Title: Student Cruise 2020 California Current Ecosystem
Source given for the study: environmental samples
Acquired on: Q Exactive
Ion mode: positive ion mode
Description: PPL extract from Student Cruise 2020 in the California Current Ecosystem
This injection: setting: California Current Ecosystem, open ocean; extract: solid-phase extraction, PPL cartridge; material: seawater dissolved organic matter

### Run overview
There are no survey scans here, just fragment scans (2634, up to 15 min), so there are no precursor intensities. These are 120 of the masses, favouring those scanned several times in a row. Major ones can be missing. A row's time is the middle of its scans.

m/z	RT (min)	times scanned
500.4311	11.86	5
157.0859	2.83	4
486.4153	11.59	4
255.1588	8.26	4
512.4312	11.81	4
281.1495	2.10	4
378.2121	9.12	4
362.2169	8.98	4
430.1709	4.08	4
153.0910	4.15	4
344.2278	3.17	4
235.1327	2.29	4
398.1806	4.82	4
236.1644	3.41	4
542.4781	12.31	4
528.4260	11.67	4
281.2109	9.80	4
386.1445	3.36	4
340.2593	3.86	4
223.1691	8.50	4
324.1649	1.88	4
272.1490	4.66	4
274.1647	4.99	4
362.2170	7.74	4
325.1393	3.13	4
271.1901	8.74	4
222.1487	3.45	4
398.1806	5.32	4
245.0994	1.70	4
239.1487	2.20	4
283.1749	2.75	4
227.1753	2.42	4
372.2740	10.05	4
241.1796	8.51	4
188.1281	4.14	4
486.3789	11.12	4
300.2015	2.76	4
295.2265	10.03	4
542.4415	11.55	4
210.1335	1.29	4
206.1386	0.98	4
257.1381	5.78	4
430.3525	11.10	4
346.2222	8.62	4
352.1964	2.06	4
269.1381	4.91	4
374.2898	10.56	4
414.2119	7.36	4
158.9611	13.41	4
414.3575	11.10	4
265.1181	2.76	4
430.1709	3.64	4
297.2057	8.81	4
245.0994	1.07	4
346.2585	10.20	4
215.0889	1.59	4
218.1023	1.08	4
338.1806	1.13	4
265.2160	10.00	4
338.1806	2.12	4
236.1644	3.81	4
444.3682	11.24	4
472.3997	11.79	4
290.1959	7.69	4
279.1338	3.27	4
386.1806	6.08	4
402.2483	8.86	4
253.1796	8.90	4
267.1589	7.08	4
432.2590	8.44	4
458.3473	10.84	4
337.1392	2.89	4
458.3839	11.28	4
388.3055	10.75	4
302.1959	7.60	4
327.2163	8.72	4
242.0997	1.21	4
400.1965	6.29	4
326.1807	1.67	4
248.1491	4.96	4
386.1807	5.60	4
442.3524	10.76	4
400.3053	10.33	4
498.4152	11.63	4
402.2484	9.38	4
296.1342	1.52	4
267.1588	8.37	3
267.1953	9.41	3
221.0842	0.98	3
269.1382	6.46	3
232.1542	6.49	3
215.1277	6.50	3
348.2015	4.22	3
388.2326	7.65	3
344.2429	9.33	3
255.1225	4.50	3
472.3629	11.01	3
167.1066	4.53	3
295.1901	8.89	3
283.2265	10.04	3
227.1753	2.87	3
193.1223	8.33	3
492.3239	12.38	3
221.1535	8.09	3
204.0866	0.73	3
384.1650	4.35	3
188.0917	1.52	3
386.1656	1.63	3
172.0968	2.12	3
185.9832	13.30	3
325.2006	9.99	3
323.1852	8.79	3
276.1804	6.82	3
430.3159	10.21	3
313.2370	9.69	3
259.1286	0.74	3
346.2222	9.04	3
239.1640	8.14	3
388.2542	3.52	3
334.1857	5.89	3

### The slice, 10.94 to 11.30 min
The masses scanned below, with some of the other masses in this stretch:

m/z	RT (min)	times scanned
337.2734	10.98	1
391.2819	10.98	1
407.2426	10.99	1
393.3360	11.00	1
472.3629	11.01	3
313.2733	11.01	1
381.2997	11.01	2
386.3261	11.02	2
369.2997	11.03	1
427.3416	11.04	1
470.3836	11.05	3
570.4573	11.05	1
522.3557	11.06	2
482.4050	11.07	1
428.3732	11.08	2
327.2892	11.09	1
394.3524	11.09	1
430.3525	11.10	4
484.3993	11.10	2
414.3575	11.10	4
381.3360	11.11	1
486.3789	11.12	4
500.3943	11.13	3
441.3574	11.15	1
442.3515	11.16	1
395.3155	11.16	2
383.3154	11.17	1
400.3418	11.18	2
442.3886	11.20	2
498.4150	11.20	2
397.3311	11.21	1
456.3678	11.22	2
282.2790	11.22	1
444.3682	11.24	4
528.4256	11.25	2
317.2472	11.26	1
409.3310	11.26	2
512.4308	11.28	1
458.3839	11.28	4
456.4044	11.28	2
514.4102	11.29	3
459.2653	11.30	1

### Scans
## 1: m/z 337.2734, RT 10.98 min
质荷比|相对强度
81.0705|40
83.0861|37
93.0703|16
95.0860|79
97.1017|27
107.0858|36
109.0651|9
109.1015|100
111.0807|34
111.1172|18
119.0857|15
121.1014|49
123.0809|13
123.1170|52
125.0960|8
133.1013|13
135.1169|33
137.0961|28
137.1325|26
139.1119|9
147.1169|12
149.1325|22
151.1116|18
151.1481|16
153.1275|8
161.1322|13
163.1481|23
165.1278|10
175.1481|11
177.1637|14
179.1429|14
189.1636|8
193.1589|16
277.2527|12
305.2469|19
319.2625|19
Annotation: Tentatively the lipid MG 18:2 (C21H38O4, [M+H-H2O]+). Confidence 0.62.
Peak formulas, by exact mass: 81.0705 C6H9+; 83.0861 C6H11+; 93.0703 C7H9+; 95.0860 C7H11+; 97.1017 C7H13+; 107.0858 C8H11+; 109.0651 C7H9O+; 109.1015 C8H13+; 111.0807 C7H11O+; 111.1172 C8H15+; 119.0857 C9H11+; 123.1170 C9H15+; 125.0960 C8H13O+; 135.1169 C10H15+; 137.1325 C10H17+; 139.1119 C9H15O+; 147.1169 C11H15+; 149.1325 C11H17+; 151.1116 C10H15O+; 151.1481 C11H19+; 153.1275 C10H17O+; 161.1322 C12H17+; 163.1481 C12H19+; 165.1278 C11H17O+; 175.1481 C13H19+; 177.1637 C13H21+; 179.1429 C12H19O+; 189.1636 C14H21+; 193.1589 C13H21O+; 277.2527 C19H33O+ loss of C2H4O2; 305.2469 C20H33O2+ loss of CH4O; 319.2625 C21H35O2+ loss of H2O

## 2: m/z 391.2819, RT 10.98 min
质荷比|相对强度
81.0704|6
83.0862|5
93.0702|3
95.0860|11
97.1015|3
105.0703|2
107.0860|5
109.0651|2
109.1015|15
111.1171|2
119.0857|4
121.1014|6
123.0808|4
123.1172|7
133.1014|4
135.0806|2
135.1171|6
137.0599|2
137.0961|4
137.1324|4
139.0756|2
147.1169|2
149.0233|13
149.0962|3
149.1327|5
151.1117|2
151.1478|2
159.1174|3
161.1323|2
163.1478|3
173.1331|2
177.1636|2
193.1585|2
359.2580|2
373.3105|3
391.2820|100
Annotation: Tentative formulas, best first: C22H40NaO4+ 0.12. Small ions: 173.1331 C13H17+, 163.1478 C12H19+, 161.1323 C12H17+, 159.1174 C12H15+, 151.1117 C10H15O+, 149.1327 C11H17+, 149.0962 C10H13O+, 147.1169 C11H15+, 139.0756 C8H11O2+, 137.1324 C10H17+, 137.0599 C8H9O2+, 135.1171 C10H15+, 135.0806 C9H11O+, 123.1172 C9H15+, 119.0857 C9H11+, 111.1171 C8H15+, 109.1015 C8H13+, 109.0651 C7H9O+, 107.0860 C8H11+, 105.0703 C8H9+, 97.1015 C7H13+, 95.0860 C7H11+, 93.0702 C7H9+, 81.0704 C6H9+.

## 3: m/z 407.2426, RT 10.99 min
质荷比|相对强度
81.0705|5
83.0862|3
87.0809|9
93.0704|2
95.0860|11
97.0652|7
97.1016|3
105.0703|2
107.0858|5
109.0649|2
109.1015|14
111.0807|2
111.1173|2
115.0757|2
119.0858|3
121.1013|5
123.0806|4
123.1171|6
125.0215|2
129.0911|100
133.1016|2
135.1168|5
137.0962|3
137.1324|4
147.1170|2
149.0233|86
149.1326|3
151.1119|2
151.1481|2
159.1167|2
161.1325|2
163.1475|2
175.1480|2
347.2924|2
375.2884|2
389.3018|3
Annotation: Likely formula C23H34O6 ([M+H]+, ion C23H35O6+). Confidence 0.88.
Peak formulas, by exact mass: 81.0705 C6H9+; 87.0809 C5H11O+; 95.0860 C7H11+; 97.0652 C6H9O+; 107.0858 C8H11+; 109.1015 C8H13+; 123.1171 C9H15+; 129.0911 C7H13O2+; 135.1168 C10H15+; 149.0233 C8H5O3+

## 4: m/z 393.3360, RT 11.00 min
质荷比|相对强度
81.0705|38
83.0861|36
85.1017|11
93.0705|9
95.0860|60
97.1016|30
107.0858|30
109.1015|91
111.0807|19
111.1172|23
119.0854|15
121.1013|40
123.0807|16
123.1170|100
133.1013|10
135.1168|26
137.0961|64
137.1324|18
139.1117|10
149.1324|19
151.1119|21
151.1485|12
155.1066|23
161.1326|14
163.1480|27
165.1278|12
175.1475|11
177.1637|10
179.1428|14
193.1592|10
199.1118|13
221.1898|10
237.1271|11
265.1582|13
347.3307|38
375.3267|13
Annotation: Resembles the [M+H-H2O]+ spectrum of MG 18:1 (m/z 339.2894); the precursor differs by +C4H6. Ion formula C25H45O3+. The link is tentative.
Peak formulas, by exact mass: 81.0705 C6H9+; 83.0861 C6H11+; 85.1017 C6H13+; 93.0705 C7H9+; 95.0860 C7H11+; 97.1016 C7H13+; 107.0858 C8H11+; 109.1015 C8H13+; 111.0807 C7H11O+; 111.1172 C8H15+; 123.1170 C9H15+; 135.1168 C10H15+; 137.1324 C10H17+; 139.1117 C9H15O+; 149.1324 C11H17+; 151.1119 C10H15O+; 151.1485 C11H19+; 161.1326 C12H17+; 163.1480 C12H19+; 165.1278 C11H17O+; 175.1475 C13H19+; 177.1637 C13H21+; 179.1428 C12H19O+; 193.1592 C13H21O+

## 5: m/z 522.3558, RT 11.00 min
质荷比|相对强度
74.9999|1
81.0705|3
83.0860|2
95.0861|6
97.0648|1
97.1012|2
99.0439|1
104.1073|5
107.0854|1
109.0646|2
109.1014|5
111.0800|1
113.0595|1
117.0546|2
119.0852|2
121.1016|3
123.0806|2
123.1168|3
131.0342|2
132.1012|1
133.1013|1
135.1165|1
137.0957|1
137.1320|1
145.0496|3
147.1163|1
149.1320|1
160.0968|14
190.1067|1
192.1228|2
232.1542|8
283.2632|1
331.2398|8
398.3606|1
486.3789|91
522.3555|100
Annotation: Tentative composition C28H53KNO5+. This ion alone may not settle the call.

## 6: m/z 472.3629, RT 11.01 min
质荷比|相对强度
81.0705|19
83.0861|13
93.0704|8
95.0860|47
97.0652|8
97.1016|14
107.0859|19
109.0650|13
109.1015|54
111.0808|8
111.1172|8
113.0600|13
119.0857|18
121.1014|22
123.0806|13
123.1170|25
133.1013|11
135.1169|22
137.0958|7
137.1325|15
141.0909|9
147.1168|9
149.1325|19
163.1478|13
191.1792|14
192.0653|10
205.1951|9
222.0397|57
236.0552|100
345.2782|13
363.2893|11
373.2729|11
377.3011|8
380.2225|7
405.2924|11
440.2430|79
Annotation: Likely formula C26H46O6 ([M+NH4]+, ion C26H50NO6+). Confidence 0.95.
Peak formulas, by exact mass: 81.0705 C6H9+; 83.0861 C6H11+; 93.0704 C7H9+; 95.0860 C7H11+; 97.0652 C6H9O+; 97.1016 C7H13+; 107.0859 C8H11+; 109.0650 C7H9O+; 109.1015 C8H13+; 111.0808 C7H11O+; 111.1172 C8H15+; 113.0600 C6H9O2+; 119.0857 C9H11+; 123.1170 C9H15+; 135.1169 C10H15+; 137.1325 C10H17+; 141.0909 C8H13O2+; 147.1168 C11H15+; 149.1325 C11H17+; 163.1478 C12H19+; 191.1792 C14H23+; 192.0653 C10H10NO3+; 205.1951 C15H25+; 345.2782 C23H37O2+; 363.2893 C23H39O3+; 373.2729 C24H37O3+

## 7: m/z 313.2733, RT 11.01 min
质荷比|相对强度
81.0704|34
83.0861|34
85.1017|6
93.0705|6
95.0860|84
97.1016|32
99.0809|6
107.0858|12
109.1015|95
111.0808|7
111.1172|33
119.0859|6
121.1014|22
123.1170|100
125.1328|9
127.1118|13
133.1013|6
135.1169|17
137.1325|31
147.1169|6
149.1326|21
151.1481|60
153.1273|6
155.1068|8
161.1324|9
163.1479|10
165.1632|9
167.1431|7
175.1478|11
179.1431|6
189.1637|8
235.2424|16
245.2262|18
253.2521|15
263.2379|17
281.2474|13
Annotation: The ion is C19H37O3+. Confidence 1.00.
Peak formulas, by exact mass: 81.0704 C6H9+; 83.0861 C6H11+; 85.1017 C6H13+; 93.0705 C7H9+; 95.0860 C7H11+; 97.1016 C7H13+; 99.0809 C6H11O+; 107.0858 C8H11+; 109.1015 C8H13+; 111.0808 C7H11O+; 111.1172 C8H15+; 119.0859 C9H11+; 123.1170 C9H15+; 125.1328 C9H17+; 127.1118 C8H15O+; 135.1169 C10H15+; 137.1325 C10H17+; 147.1169 C11H15+; 149.1326 C11H17+; 151.1481 C11H19+; 153.1273 C10H17O+; 155.1068 C9H15O2+; 161.1324 C12H17+; 163.1479 C12H19+; 165.1632 C12H21+; 167.1431 C11H19O+; 235.2424 C17H31+ loss of C2H6O3; 245.2262 C18H29+; 253.2521 C17H33O+ loss of C2H4O2; 263.2379 C18H31O+; 281.2474 C18H33O2+ loss of CH4O

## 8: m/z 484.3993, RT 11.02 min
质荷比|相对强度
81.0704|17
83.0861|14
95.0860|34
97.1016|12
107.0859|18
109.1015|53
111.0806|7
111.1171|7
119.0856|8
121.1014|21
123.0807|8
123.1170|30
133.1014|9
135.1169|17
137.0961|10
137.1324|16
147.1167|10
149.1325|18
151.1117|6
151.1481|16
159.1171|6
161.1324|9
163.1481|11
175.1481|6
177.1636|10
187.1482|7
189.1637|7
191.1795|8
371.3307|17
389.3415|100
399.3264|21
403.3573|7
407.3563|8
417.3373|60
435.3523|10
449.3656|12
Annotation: The ion is C28H54NO5+. Confidence 1.00.
Peak formulas, by exact mass: 81.0704 C6H9+; 83.0861 C6H11+; 95.0860 C7H11+; 97.1016 C7H13+; 107.0859 C8H11+; 109.1015 C8H13+; 111.0806 C7H11O+; 111.1171 C8H15+; 119.0856 C9H11+; 123.1170 C9H15+; 135.1169 C10H15+; 137.1324 C10H17+; 147.1167 C11H15+; 149.1325 C11H17+; 151.1117 C10H15O+; 151.1481 C11H19+; 159.1171 C12H15+; 161.1324 C12H17+; 163.1481 C12H19+; 175.1481 C13H19+; 177.1636 C13H21+; 187.1482 C14H19+; 189.1637 C14H21+; 191.1795 C14H23+; 371.3307 C26H43O+; 389.3415 C26H45O2+; 399.3264 C27H43O2+; 403.3573 C27H47O2+; 417.3373 C27H45O3+

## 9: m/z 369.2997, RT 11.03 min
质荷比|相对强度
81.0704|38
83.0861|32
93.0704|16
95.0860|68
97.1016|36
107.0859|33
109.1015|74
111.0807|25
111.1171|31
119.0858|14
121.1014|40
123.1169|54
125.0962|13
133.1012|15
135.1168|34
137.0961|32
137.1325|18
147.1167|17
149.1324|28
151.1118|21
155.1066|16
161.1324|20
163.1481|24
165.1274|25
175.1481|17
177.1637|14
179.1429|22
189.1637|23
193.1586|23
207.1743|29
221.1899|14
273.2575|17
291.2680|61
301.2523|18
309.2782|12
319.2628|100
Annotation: Likely formula C22H40O4 ([M+H]+, ion C22H41O4+). Confidence 0.85. Class: Fatty Acyls.
Peak formulas, by exact mass: 81.0704 C6H9+; 83.0861 C6H11+; 93.0704 C7H9+; 95.0860 C7H11+; 97.1016 C7H13+; 107.0859 C8H11+; 109.1015 C8H13+; 111.0807 C7H11O+; 111.1171 C8H15+; 119.0858 C9H11+; 123.1169 C9H15+; 125.0962 C8H13O+; 135.1168 C10H15+; 137.1325 C10H17+; 147.1167 C11H15+; 149.1324 C11H17+; 151.1118 C10H15O+; 155.1066 C9H15O2+; 161.1324 C12H17+; 163.1481 C12H19+; 165.1274 C11H17O+; 175.1481 C13H19+; 177.1637 C13H21+; 179.1429 C12H19O+; 189.1637 C14H21+; 193.1586 C13H21O+; 207.1743 C14H23O+; 221.1899 C15H25O+; 273.2575 C20H33+; 291.2680 C20H35O+ loss of C2H6O3; 301.2523 C21H33O+; 309.2782 C20H37O2+ loss of C2H4O2; 319.2628 C21H35O2+

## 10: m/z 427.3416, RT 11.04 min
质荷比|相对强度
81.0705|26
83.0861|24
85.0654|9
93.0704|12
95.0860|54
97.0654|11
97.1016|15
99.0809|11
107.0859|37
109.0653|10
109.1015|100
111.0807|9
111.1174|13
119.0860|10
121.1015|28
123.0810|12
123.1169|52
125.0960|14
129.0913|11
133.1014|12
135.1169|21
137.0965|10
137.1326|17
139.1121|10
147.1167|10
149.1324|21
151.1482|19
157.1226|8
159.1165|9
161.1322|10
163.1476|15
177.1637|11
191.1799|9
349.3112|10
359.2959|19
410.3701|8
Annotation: Likely formula C25H46O5 ([M+H]+, ion C25H47O5+). Confidence 0.86.
Peak formulas, by exact mass: 81.0705 C6H9+; 83.0861 C6H11+; 85.0654 C5H9O+; 93.0704 C7H9+; 95.0860 C7H11+; 97.0654 C6H9O+; 97.1016 C7H13+; 99.0809 C6H11O+; 107.0859 C8H11+; 109.0653 C7H9O+; 109.1015 C8H13+; 111.0807 C7H11O+; 111.1174 C8H15+; 119.0860 C9H11+; 123.1169 C9H15+; 125.0960 C8H13O+; 129.0913 C7H13O2+; 135.1169 C10H15+; 137.1326 C10H17+; 139.1121 C9H15O+; 147.1167 C11H15+; 149.1324 C11H17+; 151.1482 C11H19+; 157.1226 C9H17O2+; 159.1165 C12H15+; 161.1322 C12H17+; 163.1476 C12H19+; 177.1637 C13H21+; 191.1799 C14H23+; 349.3112 C23H41O2+ loss of C2H6O3

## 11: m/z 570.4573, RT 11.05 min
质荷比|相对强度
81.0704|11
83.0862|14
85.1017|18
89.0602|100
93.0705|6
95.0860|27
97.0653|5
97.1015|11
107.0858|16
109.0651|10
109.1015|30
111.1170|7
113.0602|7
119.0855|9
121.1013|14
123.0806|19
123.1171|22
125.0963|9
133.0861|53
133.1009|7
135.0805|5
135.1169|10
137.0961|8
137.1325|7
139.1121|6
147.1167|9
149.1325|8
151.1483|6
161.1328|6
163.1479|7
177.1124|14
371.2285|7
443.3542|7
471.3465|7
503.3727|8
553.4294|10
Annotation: Likely formula C29H60O9 ([M+NH4]+, ion C29H64NO9+). Confidence 0.93. Class: Organooxygen compounds. A better scan would help confirm this.
Peak formulas, by exact mass: 81.0704 C6H9+; 83.0862 C6H11+; 85.1017 C6H13+; 89.0602 C4H9O2+; 93.0705 C7H9+; 95.0860 C7H11+; 97.0653 C6H9O+; 97.1015 C7H13+; 107.0858 C8H11+; 109.0651 C7H9O+; 109.1015 C8H13+; 111.1170 C8H15+; 113.0602 C6H9O2+; 119.0855 C9H11+; 123.1171 C9H15+; 125.0963 C8H13O+; 135.0805 C9H11O+; 135.1169 C10H15+; 137.1325 C10H17+; 139.1121 C9H15O+; 147.1167 C11H15+; 149.1325 C11H17+; 151.1483 C11H19+; 161.1328 C12H17+; 163.1479 C12H19+; 177.1124 C8H17O4+; 371.2285 C16H35O9+
Ranked candidates for C29H60O9 [M+NH4]+: CCCCCCCCCCCCCOCCOCCOCCOCCOCCOCCOCCOCCO: 21%; CCCCCCCCCCCCOCCOCCOCCOCCOCCOCCOCCOCCOC: 4%; CC(C)CCCCCCCCCCOCCOCCOCCOCCOCCOCCOCCOCCO: 3%; something else: 72%

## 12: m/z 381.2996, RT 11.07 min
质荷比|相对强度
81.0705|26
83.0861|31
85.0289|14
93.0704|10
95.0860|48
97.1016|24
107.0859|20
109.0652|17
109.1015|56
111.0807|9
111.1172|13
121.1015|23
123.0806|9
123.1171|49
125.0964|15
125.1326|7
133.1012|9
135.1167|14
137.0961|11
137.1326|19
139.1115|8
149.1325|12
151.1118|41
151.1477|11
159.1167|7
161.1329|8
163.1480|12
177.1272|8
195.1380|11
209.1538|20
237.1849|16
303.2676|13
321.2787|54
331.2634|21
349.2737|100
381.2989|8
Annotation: The ion is C23H41O4+. Confidence 1.00.
Peak formulas, by exact mass: 81.0705 C6H9+; 83.0861 C6H11+; 85.0289 C4H5O2+; 93.0704 C7H9+; 95.0860 C7H11+; 97.1016 C7H13+; 107.0859 C8H11+; 109.0652 C7H9O+; 109.1015 C8H13+; 111.0807 C7H11O+; 111.1172 C8H15+; 123.1171 C9H15+; 125.0964 C8H13O+; 125.1326 C9H17+; 135.1167 C10H15+; 137.1326 C10H17+; 139.1115 C9H15O+; 149.1325 C11H17+; 151.1118 C10H15O+; 151.1477 C11H19+; 159.1167 C12H15+; 161.1329 C12H17+; 163.1480 C12H19+; 177.1272 C12H17O+; 195.1380 C12H19O2+; 209.1538 C13H21O2+; 237.1849 C15H25O2+; 303.2676 C21H35O+ loss of C2H6O3; 321.2787 C21H37O2+ loss of C2H4O2; 331.2634 C22H35O2+; 349.2737 C22H37O3+ loss of CH4O; 381.2989 C23H41O4+ precursor

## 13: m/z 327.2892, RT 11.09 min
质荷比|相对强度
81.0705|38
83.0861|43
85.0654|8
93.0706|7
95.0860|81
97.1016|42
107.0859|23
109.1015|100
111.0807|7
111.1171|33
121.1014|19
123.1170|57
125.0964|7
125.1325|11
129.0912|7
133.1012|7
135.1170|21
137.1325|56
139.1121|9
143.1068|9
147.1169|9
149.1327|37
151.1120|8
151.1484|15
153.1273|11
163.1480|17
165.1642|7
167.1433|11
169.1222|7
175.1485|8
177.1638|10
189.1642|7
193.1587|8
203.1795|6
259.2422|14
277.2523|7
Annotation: The ion is C20H39O3+. Confidence 0.99.
Peak formulas, by exact mass: 81.0705 C6H9+; 83.0861 C6H11+; 85.0654 C5H9O+; 93.0706 C7H9+; 95.0860 C7H11+; 97.1016 C7H13+; 107.0859 C8H11+; 109.1015 C8H13+; 111.0807 C7H11O+; 111.1171 C8H15+; 123.1170 C9H15+; 125.0964 C8H13O+; 125.1325 C9H17+; 129.0912 C7H13O2+; 135.1170 C10H15+; 137.1325 C10H17+; 139.1121 C9H15O+; 143.1068 C8H15O2+; 147.1169 C11H15+; 149.1327 C11H17+; 151.1120 C10H15O+; 151.1484 C11H19+; 153.1273 C10H17O+; 163.1480 C12H19+; 165.1642 C12H21+; 167.1433 C11H19O+; 169.1222 C10H17O2+; 175.1485 C13H19+; 177.1638 C13H21+; 259.2422 C19H31+; 277.2523 C19H33O+

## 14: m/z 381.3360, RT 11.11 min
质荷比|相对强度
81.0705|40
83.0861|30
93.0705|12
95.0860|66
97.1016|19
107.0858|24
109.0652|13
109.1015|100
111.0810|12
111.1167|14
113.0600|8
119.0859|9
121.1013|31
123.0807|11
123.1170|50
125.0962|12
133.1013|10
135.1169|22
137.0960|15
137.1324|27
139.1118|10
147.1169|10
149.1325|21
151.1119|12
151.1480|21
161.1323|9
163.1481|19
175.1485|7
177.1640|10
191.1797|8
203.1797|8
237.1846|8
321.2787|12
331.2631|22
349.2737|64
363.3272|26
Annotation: The ion is C24H45O3+. Confidence 0.94.
Peak formulas, by exact mass: 81.0705 C6H9+; 83.0861 C6H11+; 93.0705 C7H9+; 95.0860 C7H11+; 97.1016 C7H13+; 107.0858 C8H11+; 109.0652 C7H9O+; 109.1015 C8H13+; 111.0810 C7H11O+; 111.1167 C8H15+; 113.0600 C6H9O2+; 119.0859 C9H11+; 123.1170 C9H15+; 125.0962 C8H13O+; 135.1169 C10H15+; 137.1324 C10H17+; 139.1118 C9H15O+; 147.1169 C11H15+; 149.1325 C11H17+; 151.1119 C10H15O+; 151.1480 C11H19+; 161.1323 C12H17+; 163.1481 C12H19+; 175.1485 C13H19+; 177.1640 C13H21+; 191.1797 C14H23+; 203.1797 C15H23+; 237.1846 C15H25O2+; 321.2787 C21H37O2+ loss of C3H8O

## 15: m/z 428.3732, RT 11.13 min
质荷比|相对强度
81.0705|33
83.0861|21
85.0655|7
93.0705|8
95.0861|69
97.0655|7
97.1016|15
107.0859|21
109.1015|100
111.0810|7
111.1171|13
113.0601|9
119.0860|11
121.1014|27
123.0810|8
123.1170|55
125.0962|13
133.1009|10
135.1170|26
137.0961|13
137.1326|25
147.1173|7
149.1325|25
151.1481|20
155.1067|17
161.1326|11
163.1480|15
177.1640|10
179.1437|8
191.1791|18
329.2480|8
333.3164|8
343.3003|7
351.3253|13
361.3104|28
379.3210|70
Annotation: The ion is C25H50NO4+. Confidence 1.00.
Peak formulas, by exact mass: 81.0705 C6H9+; 83.0861 C6H11+; 85.0655 C5H9O+; 93.0705 C7H9+; 95.0861 C7H11+; 97.0655 C6H9O+; 97.1016 C7H13+; 107.0859 C8H11+; 109.1015 C8H13+; 111.0810 C7H11O+; 111.1171 C8H15+; 113.0601 C6H9O2+; 119.0860 C9H11+; 123.1170 C9H15+; 125.0962 C8H13O+; 135.1170 C10H15+; 137.1326 C10H17+; 147.1173 C11H15+; 149.1325 C11H17+; 151.1481 C11H19+; 155.1067 C9H15O2+; 161.1326 C12H17+; 163.1480 C12H19+; 177.1640 C13H21+; 179.1437 C12H19O+; 191.1791 C14H23+; 333.3164 C23H41O+; 343.3003 C24H39O+; 351.3253 C23H43O2+ loss of C2H7NO2; 361.3104 C24H41O2+; 379.3210 C24H43O3+

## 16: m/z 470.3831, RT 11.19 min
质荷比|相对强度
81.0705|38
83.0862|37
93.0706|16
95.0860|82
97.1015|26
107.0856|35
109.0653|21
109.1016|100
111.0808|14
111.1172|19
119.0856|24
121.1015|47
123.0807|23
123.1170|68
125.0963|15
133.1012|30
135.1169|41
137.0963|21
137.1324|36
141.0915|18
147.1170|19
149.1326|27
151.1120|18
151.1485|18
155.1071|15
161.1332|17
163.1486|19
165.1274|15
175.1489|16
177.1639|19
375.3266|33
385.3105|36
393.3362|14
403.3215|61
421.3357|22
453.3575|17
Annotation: Likely formula C27H48O5 ([M+NH4]+, ion C27H52NO5+). Confidence 0.95.
Peak formulas, by exact mass: 81.0705 C6H9+; 83.0862 C6H11+; 93.0706 C7H9+; 95.0860 C7H11+; 97.1015 C7H13+; 107.0856 C8H11+; 109.0653 C7H9O+; 109.1016 C8H13+; 111.0808 C7H11O+; 111.1172 C8H15+; 119.0856 C9H11+; 123.1170 C9H15+; 125.0963 C8H13O+; 135.1169 C10H15+; 137.1324 C10H17+; 141.0915 C8H13O2+; 147.1170 C11H15+; 149.1326 C11H17+; 151.1120 C10H15O+; 151.1485 C11H19+; 155.1071 C9H15O2+; 161.1332 C12H17+; 163.1486 C12H19+; 165.1274 C11H17O+; 175.1489 C13H19+; 177.1639 C13H21+; 375.3266 C25H43O2+; 385.3105 C26H41O2+; 393.3362 C25H45O3+ loss of C2H7NO2; 403.3215 C26H43O3+; 453.3575 C27H49O5+ loss of NH3

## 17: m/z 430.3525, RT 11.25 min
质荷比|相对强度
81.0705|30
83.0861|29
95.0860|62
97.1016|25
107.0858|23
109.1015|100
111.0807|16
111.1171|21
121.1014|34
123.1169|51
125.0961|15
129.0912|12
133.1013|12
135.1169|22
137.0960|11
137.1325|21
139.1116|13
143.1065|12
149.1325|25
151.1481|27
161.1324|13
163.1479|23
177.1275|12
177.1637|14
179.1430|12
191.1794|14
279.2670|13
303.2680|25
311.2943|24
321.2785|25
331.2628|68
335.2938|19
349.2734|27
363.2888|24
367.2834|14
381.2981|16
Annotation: The ion is C24H48NO5+. Confidence 1.00.
Peak formulas, by exact mass: 81.0705 C6H9+; 83.0861 C6H11+; 95.0860 C7H11+; 97.1016 C7H13+; 107.0858 C8H11+; 109.1015 C8H13+; 111.0807 C7H11O+; 111.1171 C8H15+; 123.1169 C9H15+; 125.0961 C8H13O+; 129.0912 C7H13O2+; 135.1169 C10H15+; 137.1325 C10H17+; 139.1116 C9H15O+; 143.1065 C8H15O2+; 149.1325 C11H17+; 151.1481 C11H19+; 161.1324 C12H17+; 163.1479 C12H19+; 177.1275 C12H17O+; 177.1637 C13H21+; 179.1430 C12H19O+; 191.1794 C14H23+; 303.2680 C21H35O+; 311.2943 C20H39O2+; 321.2785 C21H37O2+; 331.2628 C22H35O2+; 335.2938 C22H39O2+; 349.2734 C22H37O3+; 363.2888 C23H39O3+

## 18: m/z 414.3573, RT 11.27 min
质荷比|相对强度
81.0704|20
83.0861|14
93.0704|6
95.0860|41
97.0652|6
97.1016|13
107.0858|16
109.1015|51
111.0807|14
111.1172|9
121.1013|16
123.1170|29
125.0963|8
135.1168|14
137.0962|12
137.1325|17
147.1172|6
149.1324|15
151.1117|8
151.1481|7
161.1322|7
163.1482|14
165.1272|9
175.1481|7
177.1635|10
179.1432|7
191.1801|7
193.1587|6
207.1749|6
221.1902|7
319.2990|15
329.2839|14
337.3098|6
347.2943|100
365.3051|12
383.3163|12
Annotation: The ion is C24H48NO4+. Confidence 1.00.
Peak formulas, by exact mass: 81.0704 C6H9+; 83.0861 C6H11+; 93.0704 C7H9+; 95.0860 C7H11+; 97.0652 C6H9O+; 97.1016 C7H13+; 107.0858 C8H11+; 109.1015 C8H13+; 111.0807 C7H11O+; 111.1172 C8H15+; 123.1170 C9H15+; 125.0963 C8H13O+; 135.1168 C10H15+; 137.1325 C10H17+; 147.1172 C11H15+; 149.1324 C11H17+; 151.1117 C10H15O+; 151.1481 C11H19+; 161.1322 C12H17+; 163.1482 C12H19+; 165.1272 C11H17O+; 175.1481 C13H19+; 177.1635 C13H21+; 179.1432 C12H19O+; 191.1801 C14H23+; 193.1587 C13H21O+; 207.1749 C14H23O+; 221.1902 C15H25O+; 319.2990 C22H39O+; 329.2839 C23H37O+; 337.3098 C22H41O2+ loss of C2H7NO2; 347.2943 C23H39O2+; 365.3051 C23H41O3+; 383.3163 C23H43O4+ loss of CH5N

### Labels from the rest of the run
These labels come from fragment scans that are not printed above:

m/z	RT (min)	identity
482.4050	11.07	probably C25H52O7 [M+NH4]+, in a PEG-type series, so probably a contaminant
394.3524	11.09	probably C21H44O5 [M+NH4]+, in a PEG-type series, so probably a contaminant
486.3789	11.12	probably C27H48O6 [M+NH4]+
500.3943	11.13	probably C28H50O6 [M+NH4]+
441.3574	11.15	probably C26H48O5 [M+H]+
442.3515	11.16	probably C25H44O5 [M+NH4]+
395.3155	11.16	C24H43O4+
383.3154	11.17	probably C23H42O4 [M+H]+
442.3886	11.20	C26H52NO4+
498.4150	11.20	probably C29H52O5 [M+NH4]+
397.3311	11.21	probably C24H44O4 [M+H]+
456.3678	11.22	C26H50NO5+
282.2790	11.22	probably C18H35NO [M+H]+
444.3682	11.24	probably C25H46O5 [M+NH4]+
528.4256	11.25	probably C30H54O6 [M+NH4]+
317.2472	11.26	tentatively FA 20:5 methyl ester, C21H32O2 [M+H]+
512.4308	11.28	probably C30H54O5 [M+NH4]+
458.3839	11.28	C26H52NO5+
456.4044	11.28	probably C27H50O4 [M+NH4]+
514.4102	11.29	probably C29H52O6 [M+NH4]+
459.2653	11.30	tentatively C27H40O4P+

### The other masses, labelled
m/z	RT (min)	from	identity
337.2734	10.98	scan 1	tentatively MG 18:2, C21H38O4 [M+H-H2O]+
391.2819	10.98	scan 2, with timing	probably [M+Na]+ of the molecule that gives 369.2997 (C22H40O4)
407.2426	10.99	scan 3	probably C23H34O6 [M+H]+
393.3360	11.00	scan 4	C25H45O3+
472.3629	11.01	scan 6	probably C26H46O6 [M+NH4]+
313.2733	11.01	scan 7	C19H37O3+
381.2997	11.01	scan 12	C23H41O4+
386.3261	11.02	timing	probably [M+NH4]+ of the molecule that gives 369.2997 (C22H40O4)
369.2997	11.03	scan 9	probably C22H40O4 [M+H]+
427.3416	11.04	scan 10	probably C25H46O5 [M+H]+
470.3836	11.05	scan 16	probably C27H48O5 [M+NH4]+
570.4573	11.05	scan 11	probably C29H60O9 [M+NH4]+, in a PEG-type series, so probably a contaminant
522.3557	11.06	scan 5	tentatively C28H53KNO5+
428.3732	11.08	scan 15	C25H50NO4+
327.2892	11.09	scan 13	C20H39O3+
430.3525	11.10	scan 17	C24H48NO5+
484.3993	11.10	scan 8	C28H54NO5+
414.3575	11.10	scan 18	C24H48NO4+
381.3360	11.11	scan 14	C24H45O3+
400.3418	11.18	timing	probably [M+NH4]+ of the molecule that gives 383.3154 (C23H42O4)
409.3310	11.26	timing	probably [M+H-H2O]+ of the molecule that gives 444.3682 (C25H46O5)

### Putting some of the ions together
- At 11.03 min, 3 masses probably come from one molecule, C22H40O4: 369.2997 [M+H]+, 391.2819 [M+Na]+ and 386.3261 [M+NH4]+.
- At 11.17 min, 2 masses probably come from one molecule, C23H42O4: 383.3154 [M+H]+ and 400.3418 [M+NH4]+.
- At 11.24 min, 2 masses probably come from one molecule, C25H46O5: 444.3682 [M+NH4]+ and 409.3310 [M+H-H2O]+.